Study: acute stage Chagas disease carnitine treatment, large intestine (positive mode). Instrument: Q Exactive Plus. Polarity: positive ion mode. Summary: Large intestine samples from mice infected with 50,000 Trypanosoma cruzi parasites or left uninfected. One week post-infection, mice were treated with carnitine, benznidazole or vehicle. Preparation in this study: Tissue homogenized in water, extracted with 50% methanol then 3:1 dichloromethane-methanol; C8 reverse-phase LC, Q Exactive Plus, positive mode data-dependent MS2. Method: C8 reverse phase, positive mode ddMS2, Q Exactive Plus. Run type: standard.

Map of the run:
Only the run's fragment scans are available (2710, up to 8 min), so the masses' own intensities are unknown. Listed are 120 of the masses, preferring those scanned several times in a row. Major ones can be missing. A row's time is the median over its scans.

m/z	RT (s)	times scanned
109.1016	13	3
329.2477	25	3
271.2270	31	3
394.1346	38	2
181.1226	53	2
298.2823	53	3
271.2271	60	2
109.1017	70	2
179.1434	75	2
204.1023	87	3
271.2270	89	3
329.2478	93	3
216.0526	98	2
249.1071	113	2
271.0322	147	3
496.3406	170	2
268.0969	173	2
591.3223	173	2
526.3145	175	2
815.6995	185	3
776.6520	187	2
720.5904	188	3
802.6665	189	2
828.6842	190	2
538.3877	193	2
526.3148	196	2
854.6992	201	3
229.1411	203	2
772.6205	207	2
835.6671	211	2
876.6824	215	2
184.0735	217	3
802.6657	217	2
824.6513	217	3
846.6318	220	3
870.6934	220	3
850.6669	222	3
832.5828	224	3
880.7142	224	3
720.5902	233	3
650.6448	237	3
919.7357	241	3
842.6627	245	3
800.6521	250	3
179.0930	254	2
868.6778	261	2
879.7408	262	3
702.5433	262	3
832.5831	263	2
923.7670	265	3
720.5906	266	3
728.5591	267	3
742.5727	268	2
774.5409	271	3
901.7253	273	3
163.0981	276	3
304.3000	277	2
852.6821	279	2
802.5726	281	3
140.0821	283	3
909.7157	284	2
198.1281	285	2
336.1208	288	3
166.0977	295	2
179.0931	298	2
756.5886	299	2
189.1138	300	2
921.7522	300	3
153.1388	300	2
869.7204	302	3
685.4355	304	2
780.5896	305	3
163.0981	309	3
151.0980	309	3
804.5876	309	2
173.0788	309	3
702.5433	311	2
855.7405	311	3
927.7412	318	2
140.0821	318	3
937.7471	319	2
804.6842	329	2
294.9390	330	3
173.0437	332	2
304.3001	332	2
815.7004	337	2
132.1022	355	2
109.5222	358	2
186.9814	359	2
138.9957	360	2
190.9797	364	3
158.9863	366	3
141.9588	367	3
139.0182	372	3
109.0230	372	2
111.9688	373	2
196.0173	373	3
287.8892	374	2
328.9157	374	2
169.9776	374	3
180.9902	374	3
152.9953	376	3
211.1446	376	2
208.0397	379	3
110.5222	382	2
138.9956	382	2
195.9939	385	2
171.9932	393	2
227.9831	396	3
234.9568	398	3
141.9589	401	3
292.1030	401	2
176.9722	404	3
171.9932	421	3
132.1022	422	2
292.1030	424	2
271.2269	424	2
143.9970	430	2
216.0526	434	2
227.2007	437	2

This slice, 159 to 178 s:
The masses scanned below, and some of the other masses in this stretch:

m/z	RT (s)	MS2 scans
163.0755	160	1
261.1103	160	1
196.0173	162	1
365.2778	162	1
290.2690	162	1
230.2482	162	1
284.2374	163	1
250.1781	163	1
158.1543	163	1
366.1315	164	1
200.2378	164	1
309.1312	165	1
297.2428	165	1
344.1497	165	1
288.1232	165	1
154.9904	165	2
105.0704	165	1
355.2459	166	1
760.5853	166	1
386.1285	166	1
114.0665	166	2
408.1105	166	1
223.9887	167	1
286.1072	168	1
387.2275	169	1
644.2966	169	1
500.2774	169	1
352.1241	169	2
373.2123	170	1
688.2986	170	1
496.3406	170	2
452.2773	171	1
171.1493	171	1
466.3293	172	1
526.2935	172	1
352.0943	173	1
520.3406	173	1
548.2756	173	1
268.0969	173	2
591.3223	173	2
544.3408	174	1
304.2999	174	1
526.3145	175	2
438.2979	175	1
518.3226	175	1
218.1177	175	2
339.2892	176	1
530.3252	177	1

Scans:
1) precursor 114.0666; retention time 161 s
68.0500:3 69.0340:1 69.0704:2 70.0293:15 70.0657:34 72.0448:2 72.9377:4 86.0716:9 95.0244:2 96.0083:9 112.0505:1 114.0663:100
Likely formula C4H7N3O ([M+H]+, ion C4H8N3O+).

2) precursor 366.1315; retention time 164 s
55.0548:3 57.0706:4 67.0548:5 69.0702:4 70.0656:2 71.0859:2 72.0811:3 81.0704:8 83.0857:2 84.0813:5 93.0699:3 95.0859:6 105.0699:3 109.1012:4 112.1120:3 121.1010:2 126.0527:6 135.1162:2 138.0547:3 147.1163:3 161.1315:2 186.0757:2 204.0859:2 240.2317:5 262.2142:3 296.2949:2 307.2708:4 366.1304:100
Ion formula probably C19H21NNaO5+. Estimated probability 0.53.
Peak assignments: 55.0548 C4H7+; 57.0706 C4H9+; 67.0548 C5H7+; 69.0702 C5H9+; 70.0656 C4H8N+; 71.0859 C5H11+; 72.0811 C4H10N+; 81.0704 C6H9+; 83.0857 C6H11+; 84.0813 C5H10N+; 93.0699 C7H9+; 95.0859 C7H11+; 105.0699 C8H9+; 109.1012 C8H13+; 112.1120 C7H14N+; 121.1010 C9H13+; 126.0527 C4H9NNaO2+; 135.1162 C10H15+; 138.0547 C7H8NO2+; 147.1163 C11H15+; 186.0757 C8H12NO4+; 366.1304 C19H21NNaO5+ (precursor)

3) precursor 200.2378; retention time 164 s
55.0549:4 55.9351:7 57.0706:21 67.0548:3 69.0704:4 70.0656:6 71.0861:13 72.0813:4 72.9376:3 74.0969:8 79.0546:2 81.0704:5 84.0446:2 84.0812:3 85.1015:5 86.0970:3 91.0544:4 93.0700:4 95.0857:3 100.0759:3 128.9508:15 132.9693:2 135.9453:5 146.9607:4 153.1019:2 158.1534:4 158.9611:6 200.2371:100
The ion is C13H30N+. This scan alone may not settle the call.

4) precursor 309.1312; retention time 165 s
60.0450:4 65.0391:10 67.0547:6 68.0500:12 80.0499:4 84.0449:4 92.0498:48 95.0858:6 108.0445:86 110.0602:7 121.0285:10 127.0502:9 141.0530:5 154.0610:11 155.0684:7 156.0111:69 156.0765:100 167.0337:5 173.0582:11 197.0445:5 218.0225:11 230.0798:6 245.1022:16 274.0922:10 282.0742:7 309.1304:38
Ion formula probably C14H22NaO6+. Another ion of the same compound would help confirm this. Some main peaks are unassigned, so the spectrum may be mixed.

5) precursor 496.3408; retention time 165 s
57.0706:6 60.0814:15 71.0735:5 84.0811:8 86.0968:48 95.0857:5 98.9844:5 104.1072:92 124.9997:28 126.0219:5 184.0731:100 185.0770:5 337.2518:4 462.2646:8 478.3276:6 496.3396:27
LPC 16:0, C24H50NO7P, [M+H]+; lysophosphatidylcholine by its class-specific fragments.
Peak assignments: 57.0706 C4H9+; 60.0814 C3H10N+; 84.0811 C5H10N+; 86.0968 C5H12N+; 95.0857 C7H11+; 98.9844 H4O4P+; 104.1072 C5H14NO+; 124.9997 C2H6O4P+; 184.0731 C5H15NO4P+; 337.2518 C17H38O4P+; 496.3396 C24H51NO7P+ (precursor)

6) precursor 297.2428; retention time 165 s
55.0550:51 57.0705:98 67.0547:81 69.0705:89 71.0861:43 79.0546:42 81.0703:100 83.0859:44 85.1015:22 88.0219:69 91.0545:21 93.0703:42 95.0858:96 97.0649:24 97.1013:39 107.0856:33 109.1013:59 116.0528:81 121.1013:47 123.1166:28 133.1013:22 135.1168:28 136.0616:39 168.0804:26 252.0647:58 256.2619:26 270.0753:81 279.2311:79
Low-mass fragments fit 135.1168 C10H15+, 123.1166 C9H15+, 121.1013 C9H13+, 109.1013 C8H13+, 107.0856 C8H11+, 97.1013 C7H13+, 97.0649 C6H9O+, 95.0858 C7H11+, 93.0703 C7H9+, 91.0545 C7H7+, 85.1015 C6H13+, 83.0859 C6H11+, 81.0703 C6H9+, 79.0546 C6H7+, 71.0861 C5H11+, 69.0705 C5H9+, 67.0547 C5H7+. Commonly read as 91.0545 (benzyl or tropylium), though other structures fit. No formula scored well. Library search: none.

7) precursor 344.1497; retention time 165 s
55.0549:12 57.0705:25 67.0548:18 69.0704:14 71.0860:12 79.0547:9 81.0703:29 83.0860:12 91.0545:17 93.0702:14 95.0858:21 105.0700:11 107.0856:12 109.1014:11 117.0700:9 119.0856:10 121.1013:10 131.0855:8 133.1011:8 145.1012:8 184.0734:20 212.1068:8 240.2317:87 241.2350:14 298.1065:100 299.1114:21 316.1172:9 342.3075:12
Ion formula probably C19H22NO5+. Estimated probability 0.59.
Peak assignments: 55.0549 C4H7+; 57.0705 C4H9+; 67.0548 C5H7+; 69.0704 C5H9+; 71.0860 C5H11+; 79.0547 C6H7+; 81.0703 C6H9+; 83.0860 C6H11+; 91.0545 C7H7+; 93.0702 C7H9+; 95.0858 C7H11+; 105.0700 C8H9+; 107.0856 C8H11+; 109.1014 C8H13+; 117.0700 C9H9+; 119.0856 C9H11+; 121.1013 C9H13+; 131.0855 C10H11+; 133.1011 C10H13+; 145.1012 C11H13+; 212.1068 C14H14NO+

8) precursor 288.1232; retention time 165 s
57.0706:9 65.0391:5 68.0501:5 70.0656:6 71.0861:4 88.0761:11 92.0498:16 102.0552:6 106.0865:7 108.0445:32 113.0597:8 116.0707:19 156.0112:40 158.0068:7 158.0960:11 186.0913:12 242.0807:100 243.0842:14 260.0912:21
Likely formula C16H17NO4 ([M+H]+, ion C16H18NO4+).

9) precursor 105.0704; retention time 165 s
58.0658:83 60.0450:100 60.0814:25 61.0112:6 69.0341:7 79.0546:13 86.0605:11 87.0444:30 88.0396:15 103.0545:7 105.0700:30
The ion is C8H9+. This scan alone may not settle the call. Some main peaks are unassigned, so the spectrum may be mixed.

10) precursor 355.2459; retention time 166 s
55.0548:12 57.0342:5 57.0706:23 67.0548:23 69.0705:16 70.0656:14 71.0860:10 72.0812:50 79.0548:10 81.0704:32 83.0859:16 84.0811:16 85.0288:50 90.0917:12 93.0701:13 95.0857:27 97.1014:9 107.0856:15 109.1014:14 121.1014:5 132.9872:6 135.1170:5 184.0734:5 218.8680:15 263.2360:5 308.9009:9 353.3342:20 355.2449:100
Low-mass fragments fit 135.1170 C10H15+, 121.1014 C9H13+, 109.1014 C8H13+, 107.0856 C8H11+, 97.1014 C7H13+, 95.0857 C7H11+, 93.0701 C7H9+, 90.0917 C4H12NO+, 85.0288 C4H5O2+, 84.0811 C5H10N+, 83.0859 C6H11+, 81.0704 C6H9+, 79.0548 C6H7+, 72.0812 C4H10N+, 71.0860 C5H11+, 70.0656 C4H8N+, 69.0705 C5H9+, 67.0548 C5H7+, 55.0548 C4H7+. Commonly read as 84.0811 (lysine or pipecolate immonium), 70.0656 (proline immonium), though other structures fit. No formula scored well. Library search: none.

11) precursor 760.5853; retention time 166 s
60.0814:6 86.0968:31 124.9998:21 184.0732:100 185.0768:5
Fragments are those of a phosphatidylcholine. Mass fits PC 34:1, C42H82NO8P, as [M+H]+.
Peak assignments: 60.0814 C3H10N+; 86.0968 C5H12N+; 124.9998 C2H6O4P+; 184.0732 C5H15NO4P+

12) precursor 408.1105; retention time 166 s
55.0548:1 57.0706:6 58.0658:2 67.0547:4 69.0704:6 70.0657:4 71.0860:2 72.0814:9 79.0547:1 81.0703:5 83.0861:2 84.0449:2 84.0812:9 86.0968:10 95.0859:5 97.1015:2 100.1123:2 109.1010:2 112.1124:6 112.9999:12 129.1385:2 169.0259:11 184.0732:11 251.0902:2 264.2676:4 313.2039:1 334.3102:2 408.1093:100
Low-mass fragments fit 129.1385 C7H17N2+, 112.1124 C7H14N+, 109.1010 C8H13+, 100.1123 C6H14N+, 97.1015 C7H13+, 95.0859 C7H11+, 86.0968 C5H12N+, 84.0812 C5H10N+, 84.0449 C4H6NO+, 83.0861 C6H11+, 81.0703 C6H9+, 79.0547 C6H7+, 72.0814 C4H10N+, 71.0860 C5H11+, 70.0657 C4H8N+, 69.0704 C5H9+, 67.0547 C5H7+, 55.0548 C4H7+. Commonly read as 84.0812 (lysine or pipecolate immonium), 84.0449 (glutamate or glutamine fragment), 70.0657 (proline immonium), though other structures fit. No formula scored well. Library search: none.

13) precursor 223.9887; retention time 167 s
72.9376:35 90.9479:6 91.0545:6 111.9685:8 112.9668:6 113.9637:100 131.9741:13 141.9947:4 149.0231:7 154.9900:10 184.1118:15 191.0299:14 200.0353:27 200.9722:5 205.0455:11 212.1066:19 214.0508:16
Likely inorganic or metal-containing ion. This scan alone may not settle the call. Estimated probability 0.78.

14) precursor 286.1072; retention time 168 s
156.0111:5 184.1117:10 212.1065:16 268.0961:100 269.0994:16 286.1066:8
The ion is C16H16NO4+.

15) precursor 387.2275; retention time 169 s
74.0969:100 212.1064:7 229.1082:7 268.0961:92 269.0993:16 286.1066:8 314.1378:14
Likely formula C22H30N2O4 ([M+H]+, ion C22H31N2O4+).

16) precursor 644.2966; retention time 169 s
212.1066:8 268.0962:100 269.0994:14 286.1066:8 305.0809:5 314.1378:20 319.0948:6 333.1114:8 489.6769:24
Ion formula probably C36H42N3O8+. Another ion of the same compound would help confirm this.

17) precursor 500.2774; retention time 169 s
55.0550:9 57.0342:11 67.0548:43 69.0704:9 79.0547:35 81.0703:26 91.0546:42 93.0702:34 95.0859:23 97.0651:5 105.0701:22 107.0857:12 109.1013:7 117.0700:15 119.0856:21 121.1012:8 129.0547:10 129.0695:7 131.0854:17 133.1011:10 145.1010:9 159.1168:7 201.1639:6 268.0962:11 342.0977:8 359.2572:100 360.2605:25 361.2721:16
Level 3: LPE 20:5 | C25H42NO7P | [M+H]+.
Peak assignments: 55.0550 C4H7+; 57.0342 C3H5O+; 67.0548 C5H7+; 69.0704 C5H9+; 79.0547 C6H7+; 81.0703 C6H9+; 91.0546 C7H7+; 93.0702 C7H9+; 95.0859 C7H11+; 97.0651 C6H9O+; 105.0701 C8H9+; 107.0857 C8H11+; 109.1013 C8H13+; 117.0700 C9H9+; 119.0856 C9H11+; 121.1012 C9H13+; 129.0547 C6H9O3+; 129.0695 C10H9+; 131.0854 C10H11+; 133.1011 C10H13+; 145.1010 C11H13+; 159.1168 C12H15+; 201.1639 C15H21+

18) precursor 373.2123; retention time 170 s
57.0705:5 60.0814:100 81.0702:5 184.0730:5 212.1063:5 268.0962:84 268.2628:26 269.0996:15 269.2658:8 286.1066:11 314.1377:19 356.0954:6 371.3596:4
Low-mass fragments fit 60.0814 C3H10N+, 57.0705 C4H9+. No formula scored well. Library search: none.

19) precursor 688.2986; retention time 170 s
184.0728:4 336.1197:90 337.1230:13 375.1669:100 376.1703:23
No formula scored well. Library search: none.

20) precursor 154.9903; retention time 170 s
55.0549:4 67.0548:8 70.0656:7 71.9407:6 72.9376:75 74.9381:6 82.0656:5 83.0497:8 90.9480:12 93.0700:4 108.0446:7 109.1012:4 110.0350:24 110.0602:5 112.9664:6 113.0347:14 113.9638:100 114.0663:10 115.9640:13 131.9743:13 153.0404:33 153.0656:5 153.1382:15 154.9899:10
Likely iron adduct ion: FeC4H7N2O+. Estimated probability 0.94.

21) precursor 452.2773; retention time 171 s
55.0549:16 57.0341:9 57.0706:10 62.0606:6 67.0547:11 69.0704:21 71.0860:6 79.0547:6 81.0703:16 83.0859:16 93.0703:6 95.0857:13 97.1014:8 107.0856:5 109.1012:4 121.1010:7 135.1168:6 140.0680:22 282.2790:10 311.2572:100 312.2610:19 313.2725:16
LPE 16:1, C21H42NO7P, [M+H]+; lysophosphatidylethanolamine by its class-specific fragments.
Peak assignments: 55.0549 C4H7+; 57.0341 C3H5O+; 57.0706 C4H9+; 62.0606 C2H8NO+; 67.0547 C5H7+; 69.0704 C5H9+; 71.0860 C5H11+; 79.0547 C6H7+; 81.0703 C6H9+; 83.0859 C6H11+; 93.0703 C7H9+; 95.0857 C7H11+; 97.1014 C7H13+; 107.0856 C8H11+; 109.1012 C8H13+; 121.1010 C9H13+; 135.1168 C10H15+; 282.2790 C18H36NO+

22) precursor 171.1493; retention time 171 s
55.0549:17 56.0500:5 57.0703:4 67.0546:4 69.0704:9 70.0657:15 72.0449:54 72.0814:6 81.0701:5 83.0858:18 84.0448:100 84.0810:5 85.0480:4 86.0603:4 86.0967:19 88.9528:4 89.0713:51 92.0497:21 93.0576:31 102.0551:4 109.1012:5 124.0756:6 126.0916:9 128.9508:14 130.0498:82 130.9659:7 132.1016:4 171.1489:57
Ion formula probably C9H19N2O+. Estimated probability 0.57.
Peak assignments: 55.0549 C4H7+; 56.0500 C3H6N+; 57.0703 C4H9+; 67.0546 C5H7+; 69.0704 C5H9+; 70.0657 C4H8N+; 72.0449 C3H6NO+ loss of C6H13N; 72.0814 C4H10N+ loss of C5H9NO; 81.0701 C6H9+ loss of C3H10N2O; 83.0858 C6H11+ loss of C3H8N2O; 84.0448 C4H6NO+ loss of C5H13N; 84.0810 C5H10N+ loss of C4H9NO; 86.0603 C4H8NO+ loss of C5H11N; 86.0967 C5H12N+ loss of C4H7NO; 89.0713 C3H9N2O+ loss of C6H10; 92.0497 C6H6N+; 93.0576 C6H7N+•; 109.1012 C8H13+ loss of CH6N2O; 126.0916 C7H12NO+ loss of C2H7N; 171.1489 C9H19N2O+ (precursor)

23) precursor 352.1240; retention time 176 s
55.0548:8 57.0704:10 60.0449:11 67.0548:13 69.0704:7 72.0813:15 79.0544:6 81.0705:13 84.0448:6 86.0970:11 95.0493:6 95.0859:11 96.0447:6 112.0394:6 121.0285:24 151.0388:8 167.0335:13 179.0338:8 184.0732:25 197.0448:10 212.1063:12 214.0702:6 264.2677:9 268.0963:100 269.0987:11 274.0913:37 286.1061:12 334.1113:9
Ion formula probably C13H22NO10+.

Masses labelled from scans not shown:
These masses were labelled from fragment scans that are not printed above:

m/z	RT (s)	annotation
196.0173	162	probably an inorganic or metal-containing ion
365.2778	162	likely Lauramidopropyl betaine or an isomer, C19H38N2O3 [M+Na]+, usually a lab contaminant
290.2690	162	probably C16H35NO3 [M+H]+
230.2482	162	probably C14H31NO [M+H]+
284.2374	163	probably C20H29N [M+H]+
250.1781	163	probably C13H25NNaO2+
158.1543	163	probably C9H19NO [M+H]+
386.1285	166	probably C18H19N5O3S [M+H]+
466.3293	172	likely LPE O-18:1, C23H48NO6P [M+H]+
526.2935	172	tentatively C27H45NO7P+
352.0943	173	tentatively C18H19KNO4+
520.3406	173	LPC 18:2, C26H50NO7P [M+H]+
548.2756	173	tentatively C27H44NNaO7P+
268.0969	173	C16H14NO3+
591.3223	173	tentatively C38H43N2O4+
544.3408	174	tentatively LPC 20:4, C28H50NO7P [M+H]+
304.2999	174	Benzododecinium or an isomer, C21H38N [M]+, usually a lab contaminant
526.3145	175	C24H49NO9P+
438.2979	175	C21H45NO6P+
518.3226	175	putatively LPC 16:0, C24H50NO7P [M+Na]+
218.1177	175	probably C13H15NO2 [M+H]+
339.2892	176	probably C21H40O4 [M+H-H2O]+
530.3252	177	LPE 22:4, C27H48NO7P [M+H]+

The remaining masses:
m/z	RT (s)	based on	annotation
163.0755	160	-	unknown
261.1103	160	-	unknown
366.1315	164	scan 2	tentatively C19H21NNaO5+
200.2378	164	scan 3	probably C13H30N+
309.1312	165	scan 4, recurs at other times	tentatively C14H22NaO6+ (the spectrum may be mixed) (perhaps background, or a peak's tail)
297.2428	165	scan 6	unknown
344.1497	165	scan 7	tentatively C19H22NO5+
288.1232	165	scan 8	probably C16H17NO4 [M+H]+
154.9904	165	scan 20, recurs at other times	probably an iron adduct ion (perhaps background, or a peak's tail)
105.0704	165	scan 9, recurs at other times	probably C8H9+ (the spectrum may be mixed) (perhaps background, or a peak's tail)
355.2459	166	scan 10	unknown
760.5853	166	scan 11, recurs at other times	PC 34:1, C42H82NO8P [M+H]+ (perhaps background, or a peak's tail)
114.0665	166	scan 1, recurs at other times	probably C4H7N3O [M+H]+ (perhaps background, or a peak's tail)
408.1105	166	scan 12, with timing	probably [M+Na]+ of the molecule that gives 386.1285 (C18H19N5O3S)
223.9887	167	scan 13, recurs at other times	probably an inorganic or metal-containing ion (perhaps background, or a peak's tail)
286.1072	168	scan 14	probably C16H16NO4+
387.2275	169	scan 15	probably C22H30N2O4 [M+H]+
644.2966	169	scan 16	tentatively C36H42N3O8+
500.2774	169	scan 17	LPE 20:5, C25H42NO7P [M+H]+
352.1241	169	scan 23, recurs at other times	tentatively C13H22NO10+ (perhaps background, or a peak's tail)
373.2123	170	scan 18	unknown
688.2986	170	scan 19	unknown
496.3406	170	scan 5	LPC 16:0, C24H50NO7P [M+H]+
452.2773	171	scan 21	LPE 16:1, C21H42NO7P [M+H]+
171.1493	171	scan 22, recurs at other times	tentatively C9H19N2O+ (perhaps background, or a peak's tail)

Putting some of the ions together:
- At 166 s, 2 masses probably come from one molecule, C18H19N5O3S: 386.1285 [M+H]+ and 408.1105 [M+Na]+.